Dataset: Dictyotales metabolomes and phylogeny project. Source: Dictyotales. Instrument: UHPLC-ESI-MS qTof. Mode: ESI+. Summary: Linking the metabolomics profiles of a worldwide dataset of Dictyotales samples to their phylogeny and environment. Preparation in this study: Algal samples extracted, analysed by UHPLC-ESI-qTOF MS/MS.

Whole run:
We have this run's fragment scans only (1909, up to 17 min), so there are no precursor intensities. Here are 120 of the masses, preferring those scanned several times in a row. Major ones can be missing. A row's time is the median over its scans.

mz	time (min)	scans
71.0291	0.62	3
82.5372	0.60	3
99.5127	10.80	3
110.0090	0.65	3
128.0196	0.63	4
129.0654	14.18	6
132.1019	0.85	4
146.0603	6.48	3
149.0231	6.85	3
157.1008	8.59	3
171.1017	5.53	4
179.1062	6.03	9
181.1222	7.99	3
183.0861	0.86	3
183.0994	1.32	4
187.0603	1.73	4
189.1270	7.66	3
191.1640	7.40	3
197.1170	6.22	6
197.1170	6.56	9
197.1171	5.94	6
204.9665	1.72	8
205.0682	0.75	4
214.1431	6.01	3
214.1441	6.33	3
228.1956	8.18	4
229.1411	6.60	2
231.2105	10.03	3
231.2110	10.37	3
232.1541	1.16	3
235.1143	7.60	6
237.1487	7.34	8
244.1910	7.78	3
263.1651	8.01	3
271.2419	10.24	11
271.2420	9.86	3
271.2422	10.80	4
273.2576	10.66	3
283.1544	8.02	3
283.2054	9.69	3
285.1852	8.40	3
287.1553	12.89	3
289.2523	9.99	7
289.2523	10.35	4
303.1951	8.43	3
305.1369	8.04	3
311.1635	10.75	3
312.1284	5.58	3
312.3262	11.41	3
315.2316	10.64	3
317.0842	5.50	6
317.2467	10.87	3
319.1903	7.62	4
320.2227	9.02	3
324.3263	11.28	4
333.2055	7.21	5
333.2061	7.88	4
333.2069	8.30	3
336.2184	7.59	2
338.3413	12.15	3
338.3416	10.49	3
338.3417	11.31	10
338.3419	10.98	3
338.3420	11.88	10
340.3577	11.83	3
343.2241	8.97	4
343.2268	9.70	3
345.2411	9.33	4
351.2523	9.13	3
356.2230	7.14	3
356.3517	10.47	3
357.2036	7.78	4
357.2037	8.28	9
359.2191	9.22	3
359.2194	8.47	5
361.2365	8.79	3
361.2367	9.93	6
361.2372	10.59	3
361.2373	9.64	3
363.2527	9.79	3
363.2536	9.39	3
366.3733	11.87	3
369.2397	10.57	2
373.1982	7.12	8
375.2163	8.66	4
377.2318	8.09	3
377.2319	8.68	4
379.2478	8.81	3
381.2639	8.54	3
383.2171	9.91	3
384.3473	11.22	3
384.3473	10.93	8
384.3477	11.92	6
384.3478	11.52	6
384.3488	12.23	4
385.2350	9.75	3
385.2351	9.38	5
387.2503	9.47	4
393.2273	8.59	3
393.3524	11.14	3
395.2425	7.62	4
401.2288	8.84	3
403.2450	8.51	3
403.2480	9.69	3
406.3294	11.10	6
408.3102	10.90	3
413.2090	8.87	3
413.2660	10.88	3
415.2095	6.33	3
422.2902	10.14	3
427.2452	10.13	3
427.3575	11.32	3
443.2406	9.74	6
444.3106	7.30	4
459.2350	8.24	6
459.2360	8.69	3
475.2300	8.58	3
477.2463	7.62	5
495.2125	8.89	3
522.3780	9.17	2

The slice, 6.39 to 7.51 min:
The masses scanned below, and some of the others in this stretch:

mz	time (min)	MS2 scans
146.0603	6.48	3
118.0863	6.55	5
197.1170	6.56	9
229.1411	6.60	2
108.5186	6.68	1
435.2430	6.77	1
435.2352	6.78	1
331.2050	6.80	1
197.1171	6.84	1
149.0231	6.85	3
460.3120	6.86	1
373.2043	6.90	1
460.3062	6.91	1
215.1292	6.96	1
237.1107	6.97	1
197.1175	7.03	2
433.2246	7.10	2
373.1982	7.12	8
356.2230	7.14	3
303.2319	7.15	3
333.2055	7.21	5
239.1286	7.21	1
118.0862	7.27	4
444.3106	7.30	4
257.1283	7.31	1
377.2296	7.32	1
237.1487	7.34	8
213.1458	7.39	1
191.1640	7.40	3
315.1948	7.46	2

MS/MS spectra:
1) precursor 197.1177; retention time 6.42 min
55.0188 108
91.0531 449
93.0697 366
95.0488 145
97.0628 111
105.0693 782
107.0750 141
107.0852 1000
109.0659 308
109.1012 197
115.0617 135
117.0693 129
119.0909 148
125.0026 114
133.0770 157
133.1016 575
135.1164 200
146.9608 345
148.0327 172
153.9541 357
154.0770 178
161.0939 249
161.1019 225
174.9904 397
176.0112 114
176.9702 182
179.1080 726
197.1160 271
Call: Composition C11H17O3+; not identified further. This scan alone may not settle the call.

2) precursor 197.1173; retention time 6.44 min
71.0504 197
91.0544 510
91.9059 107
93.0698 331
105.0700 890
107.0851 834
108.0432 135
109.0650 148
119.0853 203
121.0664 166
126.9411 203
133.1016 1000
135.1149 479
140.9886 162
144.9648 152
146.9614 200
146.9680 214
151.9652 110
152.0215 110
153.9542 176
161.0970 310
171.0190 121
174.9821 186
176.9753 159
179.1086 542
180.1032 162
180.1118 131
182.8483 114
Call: [M+H]+ of C11H16O3; best candidate, uncertain: Loliolide, CC1(C)CC(O)CC2(C)OC(=O)C=C12. This scan alone may not settle the call.
Annotated peaks: m/z 91.0544 C7H7+ | m/z 93.0698 C7H9+ | m/z 105.0700 C8H9+ (C3H8O3 lost) | m/z 107.0851 C8H11+ (C3H6O3 lost) | m/z 109.0650 C7H9O+ (C4H8O2 lost) | m/z 119.0853 C9H11+ (C2H6O3 lost) | m/z 133.1016 C10H13+ (CH2O2 + H2O lost) | m/z 161.0970 C11H13O+ (2 H2O lost)
Ranked candidates for C11H16O3 [M+H]+: Loliolide, CC1(C)CC(O)CC2(C)OC(=O)C=C12 0.54 | not listed 0.46

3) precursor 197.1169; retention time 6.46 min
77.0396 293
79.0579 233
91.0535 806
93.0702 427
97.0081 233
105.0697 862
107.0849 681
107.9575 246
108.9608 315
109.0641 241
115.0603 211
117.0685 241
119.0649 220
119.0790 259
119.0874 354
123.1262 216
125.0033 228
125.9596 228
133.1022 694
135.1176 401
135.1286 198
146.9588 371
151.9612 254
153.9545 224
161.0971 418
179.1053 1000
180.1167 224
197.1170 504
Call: Composition C11H17O3+; not identified further.

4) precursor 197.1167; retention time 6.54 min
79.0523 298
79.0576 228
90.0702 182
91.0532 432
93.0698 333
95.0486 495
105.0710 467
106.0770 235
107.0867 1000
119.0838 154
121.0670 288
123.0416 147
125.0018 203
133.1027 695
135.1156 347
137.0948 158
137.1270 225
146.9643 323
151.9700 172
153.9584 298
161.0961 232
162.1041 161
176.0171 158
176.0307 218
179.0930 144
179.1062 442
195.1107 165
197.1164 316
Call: Neutral losses: H2O to 179.1062, 2 H2O to 161.0961, C2H4O2 to 137.0948. Low-mass fragments fit 93.0698 C7H9+.

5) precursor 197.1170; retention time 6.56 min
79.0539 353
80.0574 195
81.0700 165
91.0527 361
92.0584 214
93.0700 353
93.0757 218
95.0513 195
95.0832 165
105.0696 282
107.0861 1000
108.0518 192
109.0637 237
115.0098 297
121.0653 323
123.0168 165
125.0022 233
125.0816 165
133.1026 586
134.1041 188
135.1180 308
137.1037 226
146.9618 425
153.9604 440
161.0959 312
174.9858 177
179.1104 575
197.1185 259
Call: [M+H]+ of C11H16O3; best candidate, uncertain: Loliolide, CC1(C)CC(O)CC2(C)OC(=O)C=C12. Much of the strong signal is not assigned to this ion.

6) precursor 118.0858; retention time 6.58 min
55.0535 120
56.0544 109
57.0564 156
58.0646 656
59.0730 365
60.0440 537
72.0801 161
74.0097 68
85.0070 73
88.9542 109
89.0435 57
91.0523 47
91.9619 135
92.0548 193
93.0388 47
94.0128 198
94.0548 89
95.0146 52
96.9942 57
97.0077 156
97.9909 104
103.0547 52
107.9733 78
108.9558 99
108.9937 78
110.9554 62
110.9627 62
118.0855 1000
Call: Composition C5H12NO2+; not identified further.
Annotated peaks: m/z 55.0535 C4H7+ (CH5NO2 lost) | m/z 58.0646 C3H8N+ (C2H4O2 lost) | m/z 60.0440 C2H6NO+ (C3H6O lost) | m/z 72.0801 C4H10N+ (CH2O2 lost) | m/z 118.0855 C5H12NO2+ (precursor)

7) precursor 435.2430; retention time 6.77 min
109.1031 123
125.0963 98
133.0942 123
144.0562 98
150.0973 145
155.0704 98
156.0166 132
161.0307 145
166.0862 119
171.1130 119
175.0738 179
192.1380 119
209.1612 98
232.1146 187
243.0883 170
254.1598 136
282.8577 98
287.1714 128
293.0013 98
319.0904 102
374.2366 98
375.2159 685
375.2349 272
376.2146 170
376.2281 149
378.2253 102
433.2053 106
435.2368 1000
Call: Low-mass fragments fit 155.0704 C8H11O3+, 125.0963 C8H13O+.

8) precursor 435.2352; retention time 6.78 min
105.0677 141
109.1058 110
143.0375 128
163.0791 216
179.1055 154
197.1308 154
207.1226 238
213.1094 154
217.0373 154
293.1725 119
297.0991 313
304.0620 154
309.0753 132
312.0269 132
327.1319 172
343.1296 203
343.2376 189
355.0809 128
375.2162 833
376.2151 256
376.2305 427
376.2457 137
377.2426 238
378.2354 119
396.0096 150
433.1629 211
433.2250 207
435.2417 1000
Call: Neutral losses: C2H4O2 to 375.2162.

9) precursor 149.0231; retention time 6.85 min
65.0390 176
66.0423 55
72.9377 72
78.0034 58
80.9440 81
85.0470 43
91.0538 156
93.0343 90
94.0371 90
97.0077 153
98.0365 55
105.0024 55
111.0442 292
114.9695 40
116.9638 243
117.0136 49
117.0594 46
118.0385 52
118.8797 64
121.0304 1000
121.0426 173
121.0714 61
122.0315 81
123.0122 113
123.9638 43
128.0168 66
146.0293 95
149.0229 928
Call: Composition C8H5O3+; not identified further.

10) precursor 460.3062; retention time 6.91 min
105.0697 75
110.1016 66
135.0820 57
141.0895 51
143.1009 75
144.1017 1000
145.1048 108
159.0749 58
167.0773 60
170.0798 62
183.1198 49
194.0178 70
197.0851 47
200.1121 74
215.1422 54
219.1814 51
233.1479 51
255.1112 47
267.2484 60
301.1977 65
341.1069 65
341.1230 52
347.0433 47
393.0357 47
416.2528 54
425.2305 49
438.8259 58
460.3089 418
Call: Ion formula probably C27H42NO5+.
Annotated peaks: m/z 105.0697 C8H9+ | m/z 144.1017 C7H14NO2+ | m/z 215.1422 C15H19O+ | m/z 460.3089 C27H42NO5+ (precursor)

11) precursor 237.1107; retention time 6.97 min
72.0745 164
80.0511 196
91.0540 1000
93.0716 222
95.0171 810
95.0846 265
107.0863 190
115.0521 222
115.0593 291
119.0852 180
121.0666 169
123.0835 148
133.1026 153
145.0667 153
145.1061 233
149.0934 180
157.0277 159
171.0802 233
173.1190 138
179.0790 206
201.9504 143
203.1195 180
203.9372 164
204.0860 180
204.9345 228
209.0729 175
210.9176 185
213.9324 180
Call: Ion formula probably C11H18NaO4+. This ion alone may not settle the call. Much of the strong signal is not assigned to this ion.

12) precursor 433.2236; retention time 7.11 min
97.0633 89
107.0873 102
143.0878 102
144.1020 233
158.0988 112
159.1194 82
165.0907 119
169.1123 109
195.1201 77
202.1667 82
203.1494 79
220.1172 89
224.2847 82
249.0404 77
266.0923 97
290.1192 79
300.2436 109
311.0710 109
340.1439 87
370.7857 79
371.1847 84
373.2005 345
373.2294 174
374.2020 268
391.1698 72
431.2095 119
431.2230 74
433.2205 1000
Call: Low-mass fragments fit 144.1020 C7H14NO2+.

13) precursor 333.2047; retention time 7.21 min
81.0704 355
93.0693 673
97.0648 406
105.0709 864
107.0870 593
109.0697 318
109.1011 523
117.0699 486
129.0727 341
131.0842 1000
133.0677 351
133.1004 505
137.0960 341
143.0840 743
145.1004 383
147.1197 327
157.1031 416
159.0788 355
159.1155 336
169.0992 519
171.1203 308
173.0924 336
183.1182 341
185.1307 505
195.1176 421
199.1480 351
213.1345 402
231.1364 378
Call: Composition C20H29O4+; not identified further.

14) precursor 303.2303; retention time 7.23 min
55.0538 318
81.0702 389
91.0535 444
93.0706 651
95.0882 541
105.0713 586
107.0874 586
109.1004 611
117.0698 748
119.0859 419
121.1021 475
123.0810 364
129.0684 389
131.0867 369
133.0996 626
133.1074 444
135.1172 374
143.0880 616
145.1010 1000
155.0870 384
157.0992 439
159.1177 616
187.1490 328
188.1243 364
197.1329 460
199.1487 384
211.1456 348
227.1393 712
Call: Composition C20H31O2+; not identified further. Much of the strong signal is not assigned to this ion.

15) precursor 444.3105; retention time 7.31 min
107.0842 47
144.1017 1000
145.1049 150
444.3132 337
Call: Ion C27H42NO4+, likely [M+H]+ of C27H41NO4; structure open.
Annotated peaks: m/z 144.1017 C7H14NO2+ | m/z 444.3132 C27H42NO4+ (precursor)

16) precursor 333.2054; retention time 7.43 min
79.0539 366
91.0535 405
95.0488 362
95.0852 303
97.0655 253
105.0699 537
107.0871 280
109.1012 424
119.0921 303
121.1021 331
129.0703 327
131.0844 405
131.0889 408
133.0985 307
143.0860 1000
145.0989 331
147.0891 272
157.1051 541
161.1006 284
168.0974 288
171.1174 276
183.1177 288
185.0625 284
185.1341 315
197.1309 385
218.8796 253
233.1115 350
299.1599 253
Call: Ion C20H29O4+, likely [M+H]+ of C20H28O4; structure open.

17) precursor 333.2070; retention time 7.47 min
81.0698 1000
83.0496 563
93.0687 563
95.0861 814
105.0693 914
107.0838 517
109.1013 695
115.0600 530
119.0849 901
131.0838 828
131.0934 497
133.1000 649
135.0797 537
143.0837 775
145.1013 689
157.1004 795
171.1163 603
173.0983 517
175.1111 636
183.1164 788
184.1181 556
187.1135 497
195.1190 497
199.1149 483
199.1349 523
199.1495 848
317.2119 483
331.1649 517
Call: Ion formula probably C20H29O4+.

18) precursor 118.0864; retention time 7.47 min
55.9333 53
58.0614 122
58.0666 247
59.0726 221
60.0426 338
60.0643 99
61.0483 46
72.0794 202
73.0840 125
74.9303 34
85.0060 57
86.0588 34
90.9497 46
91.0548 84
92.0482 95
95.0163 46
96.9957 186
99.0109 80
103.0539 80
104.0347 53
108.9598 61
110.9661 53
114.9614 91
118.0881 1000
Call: Neutral losses: C2H4O2 to 58.0666.

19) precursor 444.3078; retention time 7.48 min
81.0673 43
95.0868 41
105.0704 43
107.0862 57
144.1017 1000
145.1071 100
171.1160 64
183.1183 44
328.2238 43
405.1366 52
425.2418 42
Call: Ion C27H42NO4+, likely [M+H]+ of C27H41NO4; structure open. This scan alone may not settle the call.
Annotated peaks: m/z 105.0704 C8H9+ | m/z 107.0862 C8H11+ | m/z 144.1017 C7H14NO2+ | m/z 171.1160 C13H15+

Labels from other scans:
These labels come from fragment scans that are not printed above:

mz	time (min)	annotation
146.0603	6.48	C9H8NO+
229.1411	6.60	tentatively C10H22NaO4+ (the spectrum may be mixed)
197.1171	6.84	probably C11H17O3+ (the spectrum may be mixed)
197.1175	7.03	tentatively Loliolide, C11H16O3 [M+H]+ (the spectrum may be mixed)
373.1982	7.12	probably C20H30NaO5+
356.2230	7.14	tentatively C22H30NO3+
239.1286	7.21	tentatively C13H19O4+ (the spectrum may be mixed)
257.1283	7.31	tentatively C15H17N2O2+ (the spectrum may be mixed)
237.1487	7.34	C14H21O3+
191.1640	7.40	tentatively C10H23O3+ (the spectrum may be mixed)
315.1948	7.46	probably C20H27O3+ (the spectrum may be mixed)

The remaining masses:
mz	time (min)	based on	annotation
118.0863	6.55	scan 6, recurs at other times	C5H12NO2+ (perhaps background, or a peak's tail)
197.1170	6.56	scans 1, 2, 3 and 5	tentatively Loliolide, C11H16O3 [M+H]+
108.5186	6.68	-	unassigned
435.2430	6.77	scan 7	unassigned
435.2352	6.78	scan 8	unassigned
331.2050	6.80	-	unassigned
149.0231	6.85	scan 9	probably C8H5O3+
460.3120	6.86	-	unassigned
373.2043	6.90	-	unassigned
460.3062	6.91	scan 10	tentatively C27H42NO5+
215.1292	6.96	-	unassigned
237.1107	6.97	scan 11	tentatively C11H18NaO4+ (the spectrum may be mixed)
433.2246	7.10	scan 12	unassigned
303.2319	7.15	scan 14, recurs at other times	probably C20H31O2+ (the spectrum may be mixed) (perhaps background, or a peak's tail)
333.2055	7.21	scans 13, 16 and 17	probably C20H28O4 [M+H]+
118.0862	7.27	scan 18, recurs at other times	unassigned (perhaps background, or a peak's tail)
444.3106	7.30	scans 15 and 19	probably C27H41NO4 [M+H]+
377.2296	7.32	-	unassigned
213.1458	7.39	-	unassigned